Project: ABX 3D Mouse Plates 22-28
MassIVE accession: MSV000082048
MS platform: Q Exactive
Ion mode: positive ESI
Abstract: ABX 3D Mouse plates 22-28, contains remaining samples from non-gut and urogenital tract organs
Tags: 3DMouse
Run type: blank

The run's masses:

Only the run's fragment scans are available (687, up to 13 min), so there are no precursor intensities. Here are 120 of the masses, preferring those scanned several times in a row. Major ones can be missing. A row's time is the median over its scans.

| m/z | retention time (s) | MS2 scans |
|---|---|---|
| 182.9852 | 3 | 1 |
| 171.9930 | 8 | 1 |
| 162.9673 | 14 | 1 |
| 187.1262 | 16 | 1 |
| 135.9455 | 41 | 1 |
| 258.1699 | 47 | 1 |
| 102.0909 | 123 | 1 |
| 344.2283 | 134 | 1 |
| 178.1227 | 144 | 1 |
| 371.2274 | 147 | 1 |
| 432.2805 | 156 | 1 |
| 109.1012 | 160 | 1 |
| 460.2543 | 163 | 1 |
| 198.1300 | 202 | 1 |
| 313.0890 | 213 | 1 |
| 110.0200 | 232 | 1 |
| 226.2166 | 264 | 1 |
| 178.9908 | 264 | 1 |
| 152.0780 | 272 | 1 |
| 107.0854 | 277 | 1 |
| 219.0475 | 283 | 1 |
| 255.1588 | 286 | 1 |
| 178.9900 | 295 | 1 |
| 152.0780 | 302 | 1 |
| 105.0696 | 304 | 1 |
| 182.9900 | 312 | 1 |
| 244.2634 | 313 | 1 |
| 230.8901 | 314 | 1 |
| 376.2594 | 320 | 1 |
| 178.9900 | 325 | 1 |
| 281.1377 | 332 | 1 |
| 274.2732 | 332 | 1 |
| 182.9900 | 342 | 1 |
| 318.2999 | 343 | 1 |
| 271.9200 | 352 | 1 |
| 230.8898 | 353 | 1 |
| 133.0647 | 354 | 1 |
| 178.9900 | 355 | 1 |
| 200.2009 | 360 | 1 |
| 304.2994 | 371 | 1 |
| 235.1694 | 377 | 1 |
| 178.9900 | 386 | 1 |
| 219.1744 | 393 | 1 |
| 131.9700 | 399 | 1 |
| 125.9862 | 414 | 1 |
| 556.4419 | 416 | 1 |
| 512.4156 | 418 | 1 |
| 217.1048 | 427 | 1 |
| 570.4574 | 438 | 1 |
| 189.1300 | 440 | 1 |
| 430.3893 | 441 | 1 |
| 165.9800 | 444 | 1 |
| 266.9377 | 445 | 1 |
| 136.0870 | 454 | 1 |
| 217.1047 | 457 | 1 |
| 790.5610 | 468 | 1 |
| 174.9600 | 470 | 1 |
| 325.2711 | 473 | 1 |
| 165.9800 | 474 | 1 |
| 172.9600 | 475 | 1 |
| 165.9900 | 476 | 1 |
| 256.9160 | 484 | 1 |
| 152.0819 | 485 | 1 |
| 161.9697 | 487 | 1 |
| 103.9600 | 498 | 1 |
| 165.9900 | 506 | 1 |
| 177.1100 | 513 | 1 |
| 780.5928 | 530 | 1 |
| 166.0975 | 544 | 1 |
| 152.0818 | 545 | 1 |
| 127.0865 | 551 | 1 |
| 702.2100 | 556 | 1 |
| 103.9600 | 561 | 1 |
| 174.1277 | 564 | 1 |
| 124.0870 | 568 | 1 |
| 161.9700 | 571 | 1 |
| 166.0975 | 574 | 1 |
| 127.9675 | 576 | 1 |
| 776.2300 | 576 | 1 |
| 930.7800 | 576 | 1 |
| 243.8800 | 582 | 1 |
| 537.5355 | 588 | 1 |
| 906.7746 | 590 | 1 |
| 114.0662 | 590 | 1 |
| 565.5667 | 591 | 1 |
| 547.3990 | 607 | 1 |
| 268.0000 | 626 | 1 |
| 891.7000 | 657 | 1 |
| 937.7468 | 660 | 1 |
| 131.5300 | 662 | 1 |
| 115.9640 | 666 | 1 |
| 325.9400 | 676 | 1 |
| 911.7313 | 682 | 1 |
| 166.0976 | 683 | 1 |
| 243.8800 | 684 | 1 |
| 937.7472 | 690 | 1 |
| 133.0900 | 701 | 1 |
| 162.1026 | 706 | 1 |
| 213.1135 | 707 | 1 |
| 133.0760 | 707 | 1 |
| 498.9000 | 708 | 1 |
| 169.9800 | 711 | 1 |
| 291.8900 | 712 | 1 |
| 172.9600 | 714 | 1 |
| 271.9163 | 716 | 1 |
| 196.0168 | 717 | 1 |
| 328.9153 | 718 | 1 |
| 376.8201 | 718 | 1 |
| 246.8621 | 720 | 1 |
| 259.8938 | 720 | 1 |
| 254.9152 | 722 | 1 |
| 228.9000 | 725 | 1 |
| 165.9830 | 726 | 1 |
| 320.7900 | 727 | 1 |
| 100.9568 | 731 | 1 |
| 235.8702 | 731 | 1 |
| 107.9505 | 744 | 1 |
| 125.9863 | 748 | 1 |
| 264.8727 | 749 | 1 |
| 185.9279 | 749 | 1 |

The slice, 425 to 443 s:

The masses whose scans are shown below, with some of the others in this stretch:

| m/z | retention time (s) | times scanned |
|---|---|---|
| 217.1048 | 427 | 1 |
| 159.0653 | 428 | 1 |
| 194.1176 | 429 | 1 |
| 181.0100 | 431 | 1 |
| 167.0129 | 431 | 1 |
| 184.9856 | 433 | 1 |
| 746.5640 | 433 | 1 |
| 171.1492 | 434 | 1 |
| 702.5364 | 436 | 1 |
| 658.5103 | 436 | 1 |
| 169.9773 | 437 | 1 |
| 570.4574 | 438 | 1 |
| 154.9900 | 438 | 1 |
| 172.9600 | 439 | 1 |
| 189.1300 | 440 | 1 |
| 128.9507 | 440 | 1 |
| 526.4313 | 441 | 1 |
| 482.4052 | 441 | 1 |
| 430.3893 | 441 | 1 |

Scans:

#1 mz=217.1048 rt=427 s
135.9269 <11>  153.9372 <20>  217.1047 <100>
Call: Likely inorganic or metal-containing ion. A better scan would help confirm this. Estimated probability 0.74.

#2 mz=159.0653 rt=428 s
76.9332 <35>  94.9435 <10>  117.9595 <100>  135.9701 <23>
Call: Likely inorganic or metal-containing ion. Estimated probability 0.80.

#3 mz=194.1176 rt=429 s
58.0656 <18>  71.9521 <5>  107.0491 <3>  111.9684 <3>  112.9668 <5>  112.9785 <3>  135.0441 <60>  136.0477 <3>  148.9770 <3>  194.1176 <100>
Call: Ion C11H16NO2+, likely [M]+ of C11H16NO2; structure open. Estimated probability 0.80.
Peak assignments: 58.0656 C3H8N+ | 107.0491 C7H7O+ (loss of C4H9NO) | 135.0441 C8H7O2+ (loss of C3H9N) | 194.1176 C11H16NO2+ precursor
Ranked candidates for C11H16NO2 [M]+: (4-carboxyphenyl)methyl-trimethylazanium, C[N+](C)(C)Cc1ccc(C(=O)O)cc1 (0.48) | (3-carboxyphenyl)methyl-trimethylazanium, C[N+](C)(C)Cc1cccc(C(=O)O)c1 (0.03) | none of these (0.49)

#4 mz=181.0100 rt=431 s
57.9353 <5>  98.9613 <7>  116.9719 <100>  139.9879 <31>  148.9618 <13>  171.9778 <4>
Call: Likely inorganic or metal-containing ion. Estimated probability 0.80.

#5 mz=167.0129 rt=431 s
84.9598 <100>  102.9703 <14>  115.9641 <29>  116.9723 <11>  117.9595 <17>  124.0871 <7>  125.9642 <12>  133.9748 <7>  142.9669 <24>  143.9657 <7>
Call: Likely inorganic or metal-containing ion. Estimated probability 0.80.

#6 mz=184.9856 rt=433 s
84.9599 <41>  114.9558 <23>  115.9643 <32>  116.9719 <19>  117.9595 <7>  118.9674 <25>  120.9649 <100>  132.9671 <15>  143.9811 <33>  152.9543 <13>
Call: Likely inorganic or metal-containing ion. Estimated probability 0.80.

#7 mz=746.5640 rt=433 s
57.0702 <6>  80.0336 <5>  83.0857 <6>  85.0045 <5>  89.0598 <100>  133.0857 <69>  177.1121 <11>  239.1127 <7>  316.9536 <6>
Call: Ion C37H80NO13+, likely [M+NH4]+ of C37H76O13; structure open. Estimated probability 0.87. Class: Organooxygen compounds.
Peak assignments: 57.0702 C4H9+ | 83.0857 C6H11+ | 89.0598 C4H9O2+ | 133.0857 C6H13O3+ | 177.1121 C8H17O4+ | 239.1127 C9H19O7+
Ranked candidates for C37H76O13 [M+NH4]+: CCCCCCCCCCCCCOCCOCCOCCOCCOCCOCCOCCOCCOCCOCCOCCOCCO (0.46) | CC(C)CCCCCCCCCCOCCOCCOCCOCCOCCOCCOCCOCCOCCOCCOCCOCCO (0.04) | none of these (0.50)

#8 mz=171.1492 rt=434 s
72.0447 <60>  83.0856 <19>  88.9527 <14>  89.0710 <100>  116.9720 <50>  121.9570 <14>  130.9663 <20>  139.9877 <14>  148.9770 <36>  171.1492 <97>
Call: Tentatively 3-Cyclohexyl-1,1-dimethylurea, CN(C)C(=O)NC1CCCCC1 (C9H18N2O, [M+H]+). Estimated probability 0.56.
Peak assignments: 72.0447 C3H6NO+ (loss of C6H13N) | 83.0856 C6H11+ (loss of C3H8N2O) | 89.0710 C3H9N2O+ (loss of C6H10) | 171.1492 C9H19N2O+ precursor
Ranked candidates for C9H18N2O [M+H]+: 3-Cyclohexyl-1,1-dimethylurea, CN(C)C(=O)NC1CCCCC1 (0.56) | none of these (0.44)

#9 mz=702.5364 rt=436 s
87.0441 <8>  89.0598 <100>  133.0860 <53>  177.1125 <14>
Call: Ion formula probably C35H76NO12+. Estimated probability 0.58.
Peak assignments: 87.0441 C4H7O2+ | 89.0598 C4H9O2+ | 133.0860 C6H13O3+ | 177.1125 C8H17O4+
Ranked candidates for C35H72O12 [M+NH4]+: CCCCCCCCCCCCCOCCOCCOCCOCCOCCOCCOCCOCCOCCOCCOCCO (0.41) | none of these (0.59)

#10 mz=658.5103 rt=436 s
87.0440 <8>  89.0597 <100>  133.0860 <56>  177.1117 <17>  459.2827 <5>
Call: Ion C33H72NO11+, likely [M+NH4]+ of C33H68O11; structure open. Estimated probability 0.78. Class: Organooxygen compounds.
Peak assignments: 87.0440 C4H7O2+ | 89.0597 C4H9O2+ | 133.0860 C6H13O3+ | 177.1117 C8H17O4+ | 459.2827 C20H43O11+
Ranked candidates for C33H68O11 [M+NH4]+: C13-Alcohol-10-ethoxylate, CCCCCCCCCCCCCOCCOCCOCCOCCOCCOCCOCCOCCOCCOCCO (0.23) | CCCCCCCCCCCC(C)OCCOCCOCCOCCOCCOCCOCCOCCOCCOCCO (0.20) | CC(C)CCCCCCCCCCOCCOCCOCCOCCOCCOCCOCCOCCOCCOCCO (0.05) | none of these (0.52)

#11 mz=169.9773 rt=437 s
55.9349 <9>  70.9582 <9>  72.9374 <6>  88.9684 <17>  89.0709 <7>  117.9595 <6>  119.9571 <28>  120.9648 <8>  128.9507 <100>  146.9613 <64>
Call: Likely inorganic or metal-containing ion. Estimated probability 0.80.

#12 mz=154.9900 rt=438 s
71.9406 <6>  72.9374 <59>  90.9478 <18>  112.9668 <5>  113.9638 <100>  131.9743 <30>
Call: Likely inorganic or metal-containing ion. Estimated probability 0.80.

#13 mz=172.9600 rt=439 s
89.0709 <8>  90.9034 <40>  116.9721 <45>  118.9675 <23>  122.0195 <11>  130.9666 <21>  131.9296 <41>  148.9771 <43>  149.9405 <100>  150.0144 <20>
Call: Likely inorganic or metal-containing ion. Estimated probability 0.80.

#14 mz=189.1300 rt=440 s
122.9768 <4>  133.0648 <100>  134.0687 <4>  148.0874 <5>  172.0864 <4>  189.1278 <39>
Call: Ion C13H17O+, likely [M+H]+ of C13H16O; structure open. Estimated probability 0.79.
Peak assignments: 133.0648 C9H9O+ (loss of C4H8) | 189.1278 C13H17O+ precursor

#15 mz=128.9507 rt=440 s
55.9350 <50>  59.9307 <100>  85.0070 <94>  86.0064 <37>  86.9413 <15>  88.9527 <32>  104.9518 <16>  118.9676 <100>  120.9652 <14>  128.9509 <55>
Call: Likely inorganic or metal-containing ion. Estimated probability 0.80.

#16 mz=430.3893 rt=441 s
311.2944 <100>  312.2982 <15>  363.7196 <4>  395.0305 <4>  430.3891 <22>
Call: Ion formula C25H52NO4+; adduct and structure open. A better scan would help confirm this. Estimated probability 0.96.
Peak assignments: 311.2944 C20H39O2+ | 430.3891 C25H52NO4+ precursor

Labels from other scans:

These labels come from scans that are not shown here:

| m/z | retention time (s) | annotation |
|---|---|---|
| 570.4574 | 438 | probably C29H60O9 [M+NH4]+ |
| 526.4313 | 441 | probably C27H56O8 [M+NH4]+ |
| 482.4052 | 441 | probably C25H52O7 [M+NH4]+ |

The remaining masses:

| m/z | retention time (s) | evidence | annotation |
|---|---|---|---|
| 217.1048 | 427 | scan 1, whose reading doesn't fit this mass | unassigned |
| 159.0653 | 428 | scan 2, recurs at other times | probably an inorganic or metal-containing ion (perhaps background, or a peak's tail) |
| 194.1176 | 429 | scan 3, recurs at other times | probably C11H16NO2 [M]+ (perhaps background, or a peak's tail) |
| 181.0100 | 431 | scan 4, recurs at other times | probably an inorganic or metal-containing ion (perhaps background, or a peak's tail) |
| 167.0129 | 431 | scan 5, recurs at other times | probably an inorganic or metal-containing ion (perhaps background, or a peak's tail) |
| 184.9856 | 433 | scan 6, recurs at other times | probably an inorganic or metal-containing ion (perhaps background, or a peak's tail) |
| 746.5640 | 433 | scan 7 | probably C37H76O13 [M+NH4]+ |
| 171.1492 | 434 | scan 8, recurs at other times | tentatively 3-Cyclohexyl-1,1-dimethylurea, C9H18N2O [M+H]+ (perhaps background, or a peak's tail) |
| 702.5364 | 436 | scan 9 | tentatively C35H76NO12+ |
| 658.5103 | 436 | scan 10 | probably C33H68O11 [M+NH4]+ |
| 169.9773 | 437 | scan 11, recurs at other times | probably an inorganic or metal-containing ion (perhaps background, or a peak's tail) |
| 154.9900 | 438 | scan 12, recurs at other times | probably an inorganic or metal-containing ion (perhaps background, or a peak's tail) |
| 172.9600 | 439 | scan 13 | probably an inorganic or metal-containing ion |
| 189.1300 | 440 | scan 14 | probably C13H16O [M+H]+ |
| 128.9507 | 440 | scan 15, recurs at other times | probably an inorganic or metal-containing ion (perhaps background, or a peak's tail) |
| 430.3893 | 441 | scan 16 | probably C25H52NO4+ |